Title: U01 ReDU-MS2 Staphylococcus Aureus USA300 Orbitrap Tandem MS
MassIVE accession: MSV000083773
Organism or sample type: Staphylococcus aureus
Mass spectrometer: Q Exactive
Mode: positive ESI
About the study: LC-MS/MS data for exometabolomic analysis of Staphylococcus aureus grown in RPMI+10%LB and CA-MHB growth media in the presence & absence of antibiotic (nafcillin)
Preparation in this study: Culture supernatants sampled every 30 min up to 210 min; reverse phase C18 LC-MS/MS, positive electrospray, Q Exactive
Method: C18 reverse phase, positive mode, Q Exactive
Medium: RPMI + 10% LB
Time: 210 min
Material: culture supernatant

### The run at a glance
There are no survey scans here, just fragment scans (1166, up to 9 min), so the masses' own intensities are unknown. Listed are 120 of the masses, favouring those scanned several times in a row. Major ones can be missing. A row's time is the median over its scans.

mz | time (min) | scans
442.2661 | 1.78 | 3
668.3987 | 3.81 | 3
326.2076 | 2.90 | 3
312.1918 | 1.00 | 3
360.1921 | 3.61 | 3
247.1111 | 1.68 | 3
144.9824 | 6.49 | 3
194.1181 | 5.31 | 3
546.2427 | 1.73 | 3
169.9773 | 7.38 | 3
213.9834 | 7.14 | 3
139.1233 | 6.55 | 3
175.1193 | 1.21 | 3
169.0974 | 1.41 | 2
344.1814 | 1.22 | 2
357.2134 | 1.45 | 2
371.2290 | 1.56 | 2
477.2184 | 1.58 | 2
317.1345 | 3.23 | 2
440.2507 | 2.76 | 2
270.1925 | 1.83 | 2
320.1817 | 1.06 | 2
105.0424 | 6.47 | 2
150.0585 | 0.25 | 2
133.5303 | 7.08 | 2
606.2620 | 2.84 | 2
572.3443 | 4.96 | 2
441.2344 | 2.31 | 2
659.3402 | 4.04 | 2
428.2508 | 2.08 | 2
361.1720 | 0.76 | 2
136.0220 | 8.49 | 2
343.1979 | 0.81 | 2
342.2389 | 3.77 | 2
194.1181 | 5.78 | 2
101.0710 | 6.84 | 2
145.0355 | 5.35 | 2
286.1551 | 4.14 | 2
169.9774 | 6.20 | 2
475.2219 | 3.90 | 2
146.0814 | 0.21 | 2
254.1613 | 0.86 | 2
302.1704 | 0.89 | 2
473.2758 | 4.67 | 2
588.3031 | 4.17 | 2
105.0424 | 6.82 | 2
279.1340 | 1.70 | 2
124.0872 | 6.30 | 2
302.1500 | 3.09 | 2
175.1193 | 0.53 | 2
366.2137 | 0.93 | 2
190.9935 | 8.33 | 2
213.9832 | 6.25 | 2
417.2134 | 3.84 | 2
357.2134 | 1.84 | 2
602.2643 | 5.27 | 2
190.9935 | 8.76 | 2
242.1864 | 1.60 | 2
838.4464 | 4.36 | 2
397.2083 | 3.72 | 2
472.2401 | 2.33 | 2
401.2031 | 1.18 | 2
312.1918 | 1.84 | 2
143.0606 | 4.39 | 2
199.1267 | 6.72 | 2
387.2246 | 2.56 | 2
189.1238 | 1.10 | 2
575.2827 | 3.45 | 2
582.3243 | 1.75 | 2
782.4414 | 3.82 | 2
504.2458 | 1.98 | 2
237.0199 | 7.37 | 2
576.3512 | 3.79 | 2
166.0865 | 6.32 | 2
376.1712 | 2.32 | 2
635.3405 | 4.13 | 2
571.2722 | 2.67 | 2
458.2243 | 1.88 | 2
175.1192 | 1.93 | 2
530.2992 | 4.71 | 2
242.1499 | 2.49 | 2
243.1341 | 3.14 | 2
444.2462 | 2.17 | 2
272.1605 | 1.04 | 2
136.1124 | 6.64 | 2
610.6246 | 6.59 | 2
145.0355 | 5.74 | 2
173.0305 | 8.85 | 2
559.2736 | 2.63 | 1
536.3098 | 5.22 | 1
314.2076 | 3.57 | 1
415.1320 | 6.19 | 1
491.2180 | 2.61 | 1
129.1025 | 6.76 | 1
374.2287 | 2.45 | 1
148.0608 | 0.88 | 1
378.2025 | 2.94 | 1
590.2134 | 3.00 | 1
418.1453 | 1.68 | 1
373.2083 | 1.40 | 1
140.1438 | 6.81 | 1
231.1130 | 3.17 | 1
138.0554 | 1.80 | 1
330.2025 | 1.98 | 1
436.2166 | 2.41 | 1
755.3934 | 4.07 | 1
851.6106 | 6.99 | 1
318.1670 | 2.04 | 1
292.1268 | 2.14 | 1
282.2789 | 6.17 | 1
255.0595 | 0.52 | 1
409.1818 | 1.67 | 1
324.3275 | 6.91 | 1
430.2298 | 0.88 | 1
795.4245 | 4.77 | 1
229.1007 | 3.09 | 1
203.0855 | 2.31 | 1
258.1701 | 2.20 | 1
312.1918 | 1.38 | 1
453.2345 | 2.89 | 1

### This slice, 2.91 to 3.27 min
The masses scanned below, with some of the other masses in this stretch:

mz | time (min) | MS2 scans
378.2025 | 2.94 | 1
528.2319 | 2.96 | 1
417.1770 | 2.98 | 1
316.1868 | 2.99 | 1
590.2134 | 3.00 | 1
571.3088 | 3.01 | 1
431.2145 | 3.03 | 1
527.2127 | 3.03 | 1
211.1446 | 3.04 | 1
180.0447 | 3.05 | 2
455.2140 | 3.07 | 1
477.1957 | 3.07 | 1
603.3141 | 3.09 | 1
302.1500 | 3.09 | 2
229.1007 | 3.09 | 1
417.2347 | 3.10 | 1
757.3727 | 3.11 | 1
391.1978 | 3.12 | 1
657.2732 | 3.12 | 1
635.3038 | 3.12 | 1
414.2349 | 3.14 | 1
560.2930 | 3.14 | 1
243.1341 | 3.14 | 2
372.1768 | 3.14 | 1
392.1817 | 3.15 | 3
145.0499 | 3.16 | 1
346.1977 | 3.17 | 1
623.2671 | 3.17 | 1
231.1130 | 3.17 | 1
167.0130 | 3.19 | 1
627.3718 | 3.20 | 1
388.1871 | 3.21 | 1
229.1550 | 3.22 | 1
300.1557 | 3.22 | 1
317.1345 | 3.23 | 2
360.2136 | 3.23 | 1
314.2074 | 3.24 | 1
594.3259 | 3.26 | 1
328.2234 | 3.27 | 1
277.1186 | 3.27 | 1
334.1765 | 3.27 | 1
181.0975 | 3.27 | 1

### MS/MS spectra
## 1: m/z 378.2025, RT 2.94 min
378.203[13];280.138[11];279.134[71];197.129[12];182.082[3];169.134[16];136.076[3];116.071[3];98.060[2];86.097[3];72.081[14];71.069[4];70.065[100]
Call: [M+H]+ of C19H27N3O5; a weak lead is Val-Pro-Tyr, CC(C)C(N)C(=O)N1CCCC1C(=O)NC(Cc1ccc(O)cc1)C(=O)O or something close to it. Likely class: Carboxylic acids and derivatives.
Peak formulas, by exact mass:
- 70.065 C4H8N+
- 72.081 C4H10N+
- 169.134 C9H17N2O+
- 197.129 C10H17N2O2+
- 279.134 C14H19N2O4+ (C5H9NO lost)
- 378.203 C19H28N3O5+ (precursor)

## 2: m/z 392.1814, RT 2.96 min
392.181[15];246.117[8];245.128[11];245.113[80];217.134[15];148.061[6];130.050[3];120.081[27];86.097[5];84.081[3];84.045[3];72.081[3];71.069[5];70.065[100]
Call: C19H26N3O6+; most likely C19H25N3O6 as [M+H]+. No structure assigned.
Peak formulas, by exact mass:
- 70.065 C4H8N+
- 86.097 C5H12N+
- 120.081 C8H10N+
- 148.061 C5H10NO4+
- 217.134 C13H17N2O+
- 245.113 C10H17N2O5+
- 245.128 C14H17N2O2+
- 392.181 C19H26N3O6+ (precursor)
Possible structures for C19H25N3O6 [M+H]+ (probability):
- 9% Pro-Phe-Glu, O=C(O)CCC(NC(=O)C(Cc1ccccc1)NC(=O)C1CCCN1)C(=O)O
- 9% Pro-Glu-Phe, O=C(O)CCC(NC(=O)C1CCCN1)C(=O)NC(Cc1ccccc1)C(=O)O
- 3% COC(=O)C(CC(=O)O)NC(=O)C1CCCN1C(=O)C(N)Cc1ccccc1 (in silico)
- 79% not listed

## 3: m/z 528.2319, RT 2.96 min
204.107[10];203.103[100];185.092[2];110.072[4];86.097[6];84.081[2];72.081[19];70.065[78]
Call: Best ion formula, uncertain: C22H34N5O10+.
Peak formulas, by exact mass:
- 70.065 C4H8N+
- 72.081 C4H10N+
- 86.097 C5H12N+
- 203.103 C8H15N2O4+

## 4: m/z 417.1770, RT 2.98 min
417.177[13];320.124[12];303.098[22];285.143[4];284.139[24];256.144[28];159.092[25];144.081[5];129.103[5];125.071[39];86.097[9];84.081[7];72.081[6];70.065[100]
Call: Likely O=C(O)CC(NC(=O)C(Cc1c[nH]c2ccccc12)NC(=O)C1CCCN1)C(=O)O or a close isomer (C20H24N4O6, [M+H]+). Likely class: Peptidomimetics.
Peak formulas, by exact mass:
- 70.065 C4H8N+
- 72.081 C4H10N+
- 84.081 C5H10N+
- 86.097 C5H12N+
- 125.071 C6H9N2O+
- 129.103 C6H13N2O+
- 144.081 C10H10N+
- 159.092 C10H11N2+
- 256.144 C15H18N3O+
- 284.139 C16H18N3O2+
- 303.098 C15H15N2O5+
- 320.124 C15H18N3O5+ (C5H7NO lost)
- 417.177 C20H25N4O6+ (precursor)

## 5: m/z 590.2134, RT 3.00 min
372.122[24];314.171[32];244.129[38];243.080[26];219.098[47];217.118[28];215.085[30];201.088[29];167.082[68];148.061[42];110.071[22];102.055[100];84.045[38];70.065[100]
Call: C23H36N5O11S+; most likely C23H35N5O11S as [M+H]+. No structure assigned. Likely class: Polypeptides. A better scan would help confirm this.
Peak formulas, by exact mass:
- 70.065 C4H8N+
- 84.045 C4H6NO+
- 102.055 C4H8NO2+
- 110.071 C5H8N3+
- 148.061 C5H10NO4+
- 167.082 C8H11N2O2+
- 201.088 C8H13N2O4+
- 215.085 C9H15N2O2S+
- 217.118 C9H17N2O4+
- 219.098 C8H15N2O5+
- 243.080 C10H15N2O3S+
- 244.129 C10H18N3O4+
- 314.171 C14H24N3O5+
- 372.122 C15H22N3O6S+
Possible structures for C23H35N5O11S [M+H]+ (probability):
- 21% CSCCC(NC(=O)C1CCC(=O)N1)C(=O)NC(CCC(=O)O)C(=O)NC(C)C(=O)NC(CCC(=O)O)C(=O)O (in silico)
- 79% not listed

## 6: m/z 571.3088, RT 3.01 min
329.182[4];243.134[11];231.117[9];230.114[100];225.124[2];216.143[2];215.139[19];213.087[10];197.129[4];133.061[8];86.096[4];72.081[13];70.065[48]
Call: Small ions: 72.081 C4H10N+, 70.065 C4H8N+. Commonly read as 70.065 (proline immonium), though other structures fit. No confident formula. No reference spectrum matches.

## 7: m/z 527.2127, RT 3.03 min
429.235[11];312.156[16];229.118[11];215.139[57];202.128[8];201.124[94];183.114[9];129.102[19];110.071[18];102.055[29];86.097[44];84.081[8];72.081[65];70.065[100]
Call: Losses from the precursor: H3PO4 to 429.235. Small ions: 129.102 C6H13N2O+, 110.071 C5H8N3+, 102.055 C4H8NO2+, 86.097 C5H12N+, 84.081 C5H10N+, 72.081 C4H10N+, 70.065 C4H8N+. Commonly read as 110.071 (histidine immonium), 86.097 (leucine or isoleucine immonium), 70.065 (proline immonium), though other structures fit. No confident formula. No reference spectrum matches.

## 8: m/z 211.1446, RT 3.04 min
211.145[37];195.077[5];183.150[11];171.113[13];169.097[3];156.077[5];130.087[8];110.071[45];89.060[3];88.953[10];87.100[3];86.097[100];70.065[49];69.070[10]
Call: Ion formula C11H19N2O2+; adduct and structure open. Likely class: Carboxylic acids and derivatives.
Peak formulas, by exact mass:
- 69.070 C5H9+
- 70.065 C4H8N+
- 86.097 C5H12N+
- 130.087 C6H12NO2+ (C5H7N lost)
- 171.113 C8H15N2O2+ (C3H4 lost)
- 183.150 C10H19N2O+ (CO lost)
- 211.145 C11H19N2O2+ (precursor)
Possible structures for C11H18N2O2 [M+H]+ (probability):
- 26% Cyclo(proline-leucine), CC(C)CC1NC(=O)C2CCCN2C1=O
- 74% not listed

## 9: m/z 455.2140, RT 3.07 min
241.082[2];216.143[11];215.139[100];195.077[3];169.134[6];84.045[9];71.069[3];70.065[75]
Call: Ion formula C20H31N4O8+; adduct and structure open.
Peak formulas, by exact mass:
- 70.065 C4H8N+
- 84.045 C4H6NO+
- 169.134 C9H17N2O+
- 215.139 C10H19N2O3+

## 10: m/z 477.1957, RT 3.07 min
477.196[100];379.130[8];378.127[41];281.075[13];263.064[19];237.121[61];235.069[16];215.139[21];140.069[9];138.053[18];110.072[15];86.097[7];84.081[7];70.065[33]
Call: C20H30N4NaO8+; most likely C20H30N4O8 as [M+Na]+. No structure assigned.
Peak formulas, by exact mass:
- 70.065 C4H8N+
- 84.081 C5H10N+
- 86.097 C5H12N+
- 110.072 C5H8N3+
- 138.053 C5H9NNaO2+
- 140.069 C5H11NNaO2+
- 215.139 C10H19N2O3+
- 235.069 C9H12N2NaO4+
- 237.121 C10H18N2NaO3+
- 263.064 C10H12N2NaO5+
- 281.075 C10H14N2NaO6+
- 378.127 C15H21N3NaO7+ (C5H9NO lost)
- 477.196 C20H30N4NaO8+ (precursor)
Possible structures for C20H30N4O8 [M+Na]+ (probability):
- 19% CC(C)C(NC(=O)C1CCCN1C(=O)C(CCC(=O)O)NC(=O)C1CCC(=O)N1)C(=O)O (in silico)
- 81% not listed

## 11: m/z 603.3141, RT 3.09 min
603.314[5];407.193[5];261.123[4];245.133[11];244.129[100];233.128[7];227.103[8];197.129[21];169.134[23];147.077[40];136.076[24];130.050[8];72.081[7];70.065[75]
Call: Likely CC(C)C(N)C(=O)N1CCCC1C(=O)NC(Cc1ccc(O)cc1)C(=O)N1CCCC1C(=O)NC(CCC(N)=O)C(=O)O or a close isomer (C29H42N6O8, [M+H]+). Likely class: Polypeptides.
Peak formulas, by exact mass:
- 70.065 C4H8N+
- 72.081 C4H10N+
- 130.050 C5H8NO3+
- 136.076 C8H10NO+
- 147.077 C5H11N2O3+
- 169.134 C9H17N2O+
- 197.129 C10H17N2O2+
- 227.103 C10H15N2O4+
- 233.128 C13H17N2O2+
- 244.129 C10H18N3O4+
- 261.123 C14H17N2O3+
- 407.193 C19H27N4O6+
- 603.314 C29H43N6O8+ (precursor)

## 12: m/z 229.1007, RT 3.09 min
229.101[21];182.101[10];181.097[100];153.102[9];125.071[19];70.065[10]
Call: Ion formula C10H17N2O2S+; adduct and structure open.
Peak formulas, by exact mass:
- 70.065 C4H8N+
- 125.071 C6H9N2O+
- 153.102 C8H13N2O+ (C2H4OS lost)
- 181.097 C9H13N2O2+ (CH4S lost)
- 229.101 C10H17N2O2S+ (precursor)

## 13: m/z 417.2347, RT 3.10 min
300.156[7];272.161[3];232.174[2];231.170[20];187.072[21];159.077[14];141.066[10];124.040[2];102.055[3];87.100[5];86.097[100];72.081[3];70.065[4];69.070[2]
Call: C18H33N4O7+; most likely C18H32N4O7 as [M+H]+. No structure assigned.
Peak formulas, by exact mass:
- 86.097 C5H12N+
- 141.066 C6H9N2O2+
- 159.077 C6H11N2O3+
- 187.072 C7H11N2O4+
- 231.170 C11H23N2O3+
- 300.156 C13H22N3O5+

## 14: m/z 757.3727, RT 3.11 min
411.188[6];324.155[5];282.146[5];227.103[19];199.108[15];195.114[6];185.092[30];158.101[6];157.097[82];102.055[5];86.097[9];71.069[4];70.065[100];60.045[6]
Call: C32H53N8O13+; most likely C32H52N8O13 as [M+H]+. No structure assigned.
Peak formulas, by exact mass:
- 60.045 C2H6NO+
- 70.065 C4H8N+
- 86.097 C5H12N+
- 102.055 C4H8NO2+
- 157.097 C7H13N2O2+
- 185.092 C8H13N2O3+
- 195.114 C10H15N2O2+
- 199.108 C9H15N2O3+
- 227.103 C10H15N2O4+
- 282.146 C13H20N3O4+

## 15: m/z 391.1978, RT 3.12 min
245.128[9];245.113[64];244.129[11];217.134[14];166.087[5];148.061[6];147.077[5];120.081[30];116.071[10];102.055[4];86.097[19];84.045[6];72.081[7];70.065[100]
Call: C19H27N4O5+; most likely C19H26N4O5 as [M+H]+. No structure assigned.
Peak formulas, by exact mass:
- 70.065 C4H8N+
- 72.081 C4H10N+
- 84.045 C4H6NO+
- 86.097 C5H12N+
- 102.055 C4H8NO2+
- 116.071 C5H10NO2+
- 120.081 C8H10N+
- 147.077 C5H11N2O3+
- 148.061 C5H10NO4+
- 166.087 C9H12NO2+
- 217.134 C13H17N2O+
- 244.129 C10H18N3O4+
- 245.113 C10H17N2O5+
- 245.128 C14H17N2O2+
Possible structures for C19H26N4O5 [M+H]+ (probability):
- 7% Pro-Phe-Gln, NC(=O)CCC(NC(=O)C(Cc1ccccc1)NC(=O)C1CCCN1)C(=O)O
- 6% Pro-Gln-Phe, NC(=O)CCC(NC(=O)C1CCCN1)C(=O)NC(Cc1ccccc1)C(=O)O
- 87% not listed

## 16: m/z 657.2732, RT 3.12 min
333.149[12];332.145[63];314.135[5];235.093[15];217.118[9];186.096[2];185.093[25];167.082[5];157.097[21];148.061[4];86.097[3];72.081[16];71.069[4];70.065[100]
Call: Best ion formula, uncertain: C27H41N6O13+.
Peak formulas, by exact mass:
- 70.065 C4H8N+
- 72.081 C4H10N+
- 157.097 C7H13N2O2+
- 167.082 C8H11N2O2+
- 185.093 C8H13N2O3+
- 217.118 C9H17N2O4+
- 235.093 C8H15N2O6+
- 314.135 C13H20N3O6+
- 332.145 C13H22N3O7+

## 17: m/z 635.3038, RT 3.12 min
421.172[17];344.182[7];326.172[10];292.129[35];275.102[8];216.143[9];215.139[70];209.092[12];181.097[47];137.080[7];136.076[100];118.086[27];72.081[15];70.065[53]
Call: C29H43N6O10+; most likely C29H42N6O10 as [M+H]+. No structure assigned. Likely class: Carboxylic acids and derivatives.
Peak formulas, by exact mass:
- 70.065 C4H8N+
- 72.081 C4H10N+
- 118.086 C5H12NO2+
- 136.076 C8H10NO+
- 181.097 C9H13N2O2+
- 209.092 C10H13N2O3+
- 215.139 C10H19N2O3+
- 292.129 C14H18N3O4+
- 326.172 C15H24N3O5+
- 344.182 C15H26N3O6+
- 421.172 C19H25N4O7+
Possible structures for C29H42N6O10 [M+H]+ (probability):
- 23% CC(C)C(NC(=O)C1CCCN1C(=O)C(CCC(=O)O)NC(=O)C(CCC(N)=O)NC(=O)C(N)Cc1ccc(O)cc1)C(=O)O (in silico)
- 77% not listed

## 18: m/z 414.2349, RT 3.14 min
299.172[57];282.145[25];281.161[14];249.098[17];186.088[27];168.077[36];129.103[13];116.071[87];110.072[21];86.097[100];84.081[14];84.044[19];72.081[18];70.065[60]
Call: C18H32N5O6+; most likely C18H31N5O6 as [M+H]+. No structure assigned. Likely class: Polypeptides.
Peak formulas, by exact mass:
- 70.065 C4H8N+
- 72.081 C4H10N+
- 84.044 C4H6NO+
- 84.081 C5H10N+
- 86.097 C5H12N+
- 110.072 C5H8N3+
- 116.071 C5H10NO2+
- 129.103 C6H13N2O+
- 168.077 C7H10N3O2+
- 186.088 C7H12N3O3+
- 281.161 C13H21N4O3+
- 282.145 C13H20N3O4+
- 299.172 C13H23N4O4+

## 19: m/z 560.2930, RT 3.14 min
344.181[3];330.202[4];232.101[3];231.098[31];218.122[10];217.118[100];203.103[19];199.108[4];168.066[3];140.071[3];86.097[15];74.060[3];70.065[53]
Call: C24H42N5O10+; most likely C24H41N5O10 as [M+H]+. No structure assigned. Likely class: Polypeptides.
Peak formulas, by exact mass:
- 70.065 C4H8N+
- 86.097 C5H12N+
- 203.103 C8H15N2O4+
- 217.118 C9H17N2O4+
- 231.098 C9H15N2O5+
Possible structures for C24H41N5O10 [M+H]+ (probability):
- 20% CCC(C)C(NC(=O)C(CCC(=O)O)NC(=O)C(N)C(C)O)C(=O)N1CCCC1C(=O)NC(C(=O)O)C(C)O (in silico)
- 80% not listed

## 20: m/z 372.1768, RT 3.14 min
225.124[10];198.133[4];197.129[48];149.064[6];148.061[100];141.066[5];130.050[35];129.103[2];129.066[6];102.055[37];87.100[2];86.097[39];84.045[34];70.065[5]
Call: C16H26N3O7+; most likely C16H25N3O7 as [M+H]+. No structure assigned. Likely class: Polypeptides.
Peak formulas, by exact mass:
- 70.065 C4H8N+
- 84.045 C4H6NO+
- 86.097 C5H12N+
- 102.055 C4H8NO2+
- 129.066 C5H9N2O2+
- 130.050 C5H8NO3+
- 141.066 C6H9N2O2+
- 148.061 C5H10NO4+
- 197.129 C10H17N2O2+
- 225.124 C11H17N2O3+
Possible structures (probability):
- 15% CC(C)CC(NC(=O)C1CCC(=O)N1)C(=O)NC(CCC(=O)O)C(=O)O as [M+H]+ (in silico)
- 10% Glu-Leu-Glu, CC(C)CC(NC(=O)C(N)CCC(=O)O)C(=O)NC(CCC(=O)O)C(=O)O as [M+H-H2O]+
- 75% not listed

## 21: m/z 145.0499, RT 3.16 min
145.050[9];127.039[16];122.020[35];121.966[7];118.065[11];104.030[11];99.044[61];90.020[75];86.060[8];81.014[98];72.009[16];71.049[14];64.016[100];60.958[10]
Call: Ion formula C6H9O4+; adduct and structure open. Some main peaks are unassigned, so the spectrum may be mixed.

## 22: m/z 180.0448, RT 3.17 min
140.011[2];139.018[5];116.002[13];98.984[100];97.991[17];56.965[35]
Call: Likely calcium adduct ion: CaC6H10N3O+.

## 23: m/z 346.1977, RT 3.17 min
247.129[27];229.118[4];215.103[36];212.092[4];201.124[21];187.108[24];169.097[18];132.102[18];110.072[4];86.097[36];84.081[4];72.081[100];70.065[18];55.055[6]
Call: C15H28N3O6+; most likely C15H27N3O6 as [M+H]+. No structure assigned. Likely class: Polypeptides.
Peak formulas, by exact mass:
- 55.055 C4H7+
- 70.065 C4H8N+
- 72.081 C4H10N+
- 84.081 C5H10N+
- 86.097 C5H12N+
- 110.072 C5H8N3+
- 132.102 C6H14NO2+
- 169.097 C8H13N2O2+
- 187.108 C8H15N2O3+
- 201.124 C9H17N2O3+
- 212.092 C10H14NO4+
- 215.103 C9H15N2O4+
- 229.118 C10H17N2O4+
- 247.129 C10H19N2O5+ (C5H9NO lost)
Possible structures for C15H27N3O6 [M+H]+ (probability):
- 9% Val-Asp-Ile, CCC(C)C(NC(=O)C(CC(=O)O)NC(=O)C(N)C(C)C)C(=O)O
- 7% Val-Asp-Leu, CC(C)CC(NC(=O)C(CC(=O)O)NC(=O)C(N)C(C)C)C(=O)O
- 84% not listed

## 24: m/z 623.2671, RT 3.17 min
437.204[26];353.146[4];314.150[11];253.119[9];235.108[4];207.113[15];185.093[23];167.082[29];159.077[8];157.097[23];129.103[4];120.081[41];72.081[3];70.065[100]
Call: C27H39N6O11+; most likely C27H38N6O11 as [M+H]+. No structure assigned. Likely class: Polypeptides.
Peak formulas, by exact mass:
- 70.065 C4H8N+
- 120.081 C8H10N+
- 157.097 C7H13N2O2+
- 159.077 C6H11N2O3+
- 167.082 C8H11N2O2+
- 185.093 C8H13N2O3+
- 207.113 C11H15N2O2+
- 235.108 C12H15N2O3+
- 253.119 C12H17N2O4+
- 314.150 C17H20N3O3+

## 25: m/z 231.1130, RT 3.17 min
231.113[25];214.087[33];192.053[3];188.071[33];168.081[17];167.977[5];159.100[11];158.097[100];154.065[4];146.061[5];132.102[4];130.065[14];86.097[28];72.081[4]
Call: [M+H]+ of C13H14N2O2. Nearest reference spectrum Tetrahydroharman-3-carboxylic acid, CC1NC(C(=O)O)Cc2c1[nH]c1ccccc21; the fit is partial, so an isomer is as likely. Belongs to Alkaloids and derivatives > Harmala alkaloids.
Peak formulas, by exact mass:
- 130.065 C9H8N+
- 146.061 C9H8NO+ (C4H7NO lost)
- 154.065 C11H8N+ (C2H7NO2 lost)
- 158.097 C11H12N+ (C2H3NO2 lost)
- 168.081 C12H10N+ (CH5NO2 lost)
- 188.071 C11H10NO2+ (C2H5N lost)
- 214.087 C13H12NO2+ (NH3 lost)
- 231.113 C13H15N2O2+ (precursor)

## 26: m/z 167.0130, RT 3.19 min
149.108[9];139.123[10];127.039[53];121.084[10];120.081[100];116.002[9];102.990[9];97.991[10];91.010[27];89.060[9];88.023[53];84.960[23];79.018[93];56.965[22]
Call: No confident formula. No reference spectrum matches.

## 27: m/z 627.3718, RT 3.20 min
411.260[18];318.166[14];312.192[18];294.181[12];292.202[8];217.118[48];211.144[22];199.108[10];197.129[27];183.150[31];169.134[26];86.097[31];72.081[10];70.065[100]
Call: [M+H]+ of C29H50N6O9; a weak lead is CCC(C)C(NC(=O)C1CCCN1C(=O)C(N)C(C)C)C(=O)NC(C(=O)N1CCCC1C(=O)NC(C(=O)O)C(C)O)C(C)O or something close to it. Likely class: Polypeptides.
Peak formulas, by exact mass:
- 70.065 C4H8N+
- 72.081 C4H10N+
- 86.097 C5H12N+
- 169.134 C9H17N2O+
- 183.150 C10H19N2O+
- 197.129 C10H17N2O2+
- 199.108 C9H15N2O3+
- 211.144 C11H19N2O2+
- 217.118 C9H17N2O4+
- 292.202 C16H26N3O2+
- 294.181 C15H24N3O3+
- 312.192 C15H26N3O4+
- 318.166 C13H24N3O6+
Possible structures for C29H50N6O9 [M+H]+ (probability):
- 12% CCC(C)C(NC(=O)C1CCCN1C(=O)C(N)C(C)C)C(=O)NC(C(=O)N1CCCC1C(=O)NC(C(=O)O)C(C)O)C(C)O
- 3% CC(C)CC(NC(=O)C1CCCN1C(=O)C(N)C(C)C)C(=O)NC(C(=O)N1CCCC1C(=O)NC(C(=O)O)C(C)O)C(C)O (in silico)
- 85% not listed

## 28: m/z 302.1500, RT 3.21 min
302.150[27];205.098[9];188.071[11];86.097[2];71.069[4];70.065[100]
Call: Likely prolyltryptophan, O=C(O)C(Cc1c[nH]c2ccccc12)NC(=O)C1CCCN1 or a close isomer (C16H19N3O3, [M+H]+). Likely class: Carboxylic acids and derivatives.
Peak formulas, by exact mass:
- 70.065 C4H8N+
- 188.071 C11H10NO2+
- 205.098 C11H13N2O2+ (C5H7NO lost)
- 302.150 C16H20N3O3+ (precursor)

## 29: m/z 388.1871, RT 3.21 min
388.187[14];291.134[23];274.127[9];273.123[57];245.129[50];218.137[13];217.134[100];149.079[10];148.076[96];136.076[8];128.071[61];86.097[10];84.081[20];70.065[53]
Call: Best ion formula, uncertain: C20H26N3O5+. Likely class: Carboxylic acids and derivatives.
Peak formulas, by exact mass:
- 70.065 C4H8N+
- 84.081 C5H10N+
- 86.097 C5H12N+
- 128.071 C6H10NO2+
- 136.076 C8H10NO+
- 148.076 C9H10NO+
- 217.134 C13H17N2O+
- 245.129 C14H17N2O2+
- 273.123 C15H17N2O3+
- 291.134 C15H19N2O4+ (C5H7NO lost)
- 388.187 C20H26N3O5+ (precursor)

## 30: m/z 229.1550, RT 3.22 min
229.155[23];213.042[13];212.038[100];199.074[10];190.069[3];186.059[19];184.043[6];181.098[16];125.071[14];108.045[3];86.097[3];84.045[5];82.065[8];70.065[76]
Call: Best ion formula, uncertain: C11H21N2O3+. The call may need more than this one scan.

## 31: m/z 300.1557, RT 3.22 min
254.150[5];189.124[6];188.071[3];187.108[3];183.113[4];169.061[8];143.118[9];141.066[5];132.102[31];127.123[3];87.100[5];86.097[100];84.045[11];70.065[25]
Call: C13H22N3O5+; most likely C13H21N3O5 as [M+H]+. No structure assigned.
Peak formulas, by exact mass:
- 70.065 C4H8N+
- 84.045 C4H6NO+
- 86.097 C5H12N+
- 132.102 C6H14NO2+
- 141.066 C6H9N2O2+
- 143.118 C7H15N2O+
- 169.061 C7H9N2O3+
- 183.113 C9H15N2O2+
- 189.124 C8H17N2O3+
- 254.150 C12H20N3O3+ (CH2O2 lost)
Possible structures for C13H21N3O5 [M+H]+ (probability):
- 13% CCC(C)C(NC(=O)CNC(=O)C1CCC(=O)N1)C(=O)O (in silico)
- 87% not listed

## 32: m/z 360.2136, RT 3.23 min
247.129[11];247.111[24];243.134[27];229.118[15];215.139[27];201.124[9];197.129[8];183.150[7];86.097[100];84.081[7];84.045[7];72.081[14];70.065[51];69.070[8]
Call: C16H30N3O6+; most likely C16H29N3O6 as [M+H]+. No structure assigned.
Peak formulas, by exact mass:
- 69.070 C5H9+
- 70.065 C4H8N+
- 72.081 C4H10N+
- 84.045 C4H6NO+
- 84.081 C5H10N+
- 86.097 C5H12N+
- 183.150 C10H19N2O+
- 197.129 C10H17N2O2+
- 201.124 C9H17N2O3+
- 215.139 C10H19N2O3+
- 229.118 C10H17N2O4+
- 243.134 C11H19N2O4+
- 247.129 C10H19N2O5+
Possible structures for C16H29N3O6 [M+H]+ (probability):
- 43% Ile-Glu-Val, CCC(C)C(N)C(=O)NC(CCC(=O)O)C(=O)NC(C(=O)O)C(C)C
- 9% Leu-Glu-Val, CC(C)CC(N)C(=O)NC(CCC(=O)O)C(=O)NC(C(=O)O)C(C)C
- 48% not listed

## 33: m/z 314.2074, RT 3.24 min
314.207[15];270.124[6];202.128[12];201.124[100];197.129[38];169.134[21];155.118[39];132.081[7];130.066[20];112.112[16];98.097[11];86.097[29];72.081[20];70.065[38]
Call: C15H28N3O4+; most likely C15H27N3O4 as [M+H]+. No structure assigned. Likely class: Carboxylic acids and derivatives.
Peak formulas, by exact mass:
- 70.065 C4H8N+
- 72.081 C4H10N+
- 86.097 C5H12N+
- 98.097 C6H12N+
- 112.112 C7H14N+
- 130.066 C9H8N+
- 132.081 C9H10N+
- 155.118 C8H15N2O+
- 169.134 C9H17N2O+
- 197.129 C10H17N2O2+
- 201.124 C9H17N2O3+
- 314.207 C15H28N3O4+ (precursor)

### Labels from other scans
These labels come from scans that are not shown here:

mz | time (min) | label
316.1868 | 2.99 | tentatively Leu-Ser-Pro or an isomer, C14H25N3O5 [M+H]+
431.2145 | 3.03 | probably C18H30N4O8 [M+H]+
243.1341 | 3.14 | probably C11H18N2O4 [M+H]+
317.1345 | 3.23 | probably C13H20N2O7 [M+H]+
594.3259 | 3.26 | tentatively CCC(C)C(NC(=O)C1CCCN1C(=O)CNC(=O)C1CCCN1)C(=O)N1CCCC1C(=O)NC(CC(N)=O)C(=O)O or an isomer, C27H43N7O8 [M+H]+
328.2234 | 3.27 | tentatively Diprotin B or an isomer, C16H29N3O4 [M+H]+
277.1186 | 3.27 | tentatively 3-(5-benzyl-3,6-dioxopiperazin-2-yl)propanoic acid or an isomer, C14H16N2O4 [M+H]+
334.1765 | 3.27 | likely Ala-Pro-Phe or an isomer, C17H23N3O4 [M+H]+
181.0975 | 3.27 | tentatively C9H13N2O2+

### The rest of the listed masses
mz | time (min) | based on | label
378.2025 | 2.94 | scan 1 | tentatively Val-Pro-Tyr or an isomer, C19H27N3O5 [M+H]+
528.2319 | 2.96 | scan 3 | tentatively C22H34N5O10+
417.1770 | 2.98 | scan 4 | likely O=C(O)CC(NC(=O)C(Cc1c[nH]c2ccccc12)NC(=O)C1CCCN1)C(=O)O or an isomer, C20H24N4O6 [M+H]+
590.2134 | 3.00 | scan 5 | probably C23H35N5O11S [M+H]+
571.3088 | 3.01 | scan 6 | no label
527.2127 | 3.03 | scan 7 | no label
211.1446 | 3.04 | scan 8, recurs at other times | C11H19N2O2+ (perhaps background, or a peak's tail)
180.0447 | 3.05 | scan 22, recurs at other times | probably a calcium adduct ion (perhaps background, or a peak's tail)
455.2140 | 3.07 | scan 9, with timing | probably [M+H]+ of the molecule that gives 477.1957 (C20H30N4O8)
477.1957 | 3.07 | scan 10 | probably C20H30N4O8 [M+Na]+
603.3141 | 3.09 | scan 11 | likely CC(C)C(N)C(=O)N1CCCC1C(=O)NC(Cc1ccc(O)cc1)C(=O)N1CCCC1C(=O)NC(CCC(N)=O)C(=O)O or an isomer, C29H42N6O8 [M+H]+
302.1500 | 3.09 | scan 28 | likely prolyltryptophan or an isomer, C16H19N3O3 [M+H]+
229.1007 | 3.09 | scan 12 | C10H17N2O2S+
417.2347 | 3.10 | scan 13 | probably C18H32N4O7 [M+H]+
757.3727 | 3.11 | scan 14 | probably C32H52N8O13 [M+H]+
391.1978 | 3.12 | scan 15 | probably C19H26N4O5 [M+H]+
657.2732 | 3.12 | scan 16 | tentatively C27H41N6O13+
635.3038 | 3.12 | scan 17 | probably C29H42N6O10 [M+H]+
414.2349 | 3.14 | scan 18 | probably C18H31N5O6 [M+H]+
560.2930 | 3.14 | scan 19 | probably C24H41N5O10 [M+H]+
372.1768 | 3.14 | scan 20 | probably C16H25N3O7 [M+H]+
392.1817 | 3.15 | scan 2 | probably C19H25N3O6 [M+H]+
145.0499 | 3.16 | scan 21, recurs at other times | probably C6H9O4+ (the spectrum may be mixed) (perhaps background, or a peak's tail)
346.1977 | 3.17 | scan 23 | probably C15H27N3O6 [M+H]+
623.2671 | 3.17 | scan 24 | probably C27H38N6O11 [M+H]+
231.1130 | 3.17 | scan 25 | tentatively Tetrahydroharman-3-carboxylic acid or an isomer, C13H14N2O2 [M+H]+
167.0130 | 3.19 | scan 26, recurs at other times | no label (perhaps background, or a peak's tail)
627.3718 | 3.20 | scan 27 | tentatively CCC(C)C(NC(=O)C1CCCN1C(=O)C(N)C(C)C)C(=O)NC(C(=O)N1CCCC1C(=O)NC(C(=O)O)C(C)O)C(C)O or an isomer, C29H50N6O9 [M+H]+
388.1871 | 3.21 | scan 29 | tentatively C20H26N3O5+
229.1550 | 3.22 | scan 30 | tentatively C11H21N2O3+
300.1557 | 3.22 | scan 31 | probably C13H21N3O5 [M+H]+
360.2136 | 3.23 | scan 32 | probably C16H29N3O6 [M+H]+
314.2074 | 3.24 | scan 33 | probably C15H27N3O4 [M+H]+

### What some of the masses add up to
- At 3.07 min, 2 masses probably come from one molecule, C20H30N4O8: 477.1957 [M+Na]+ and 455.2140 [M+H]+.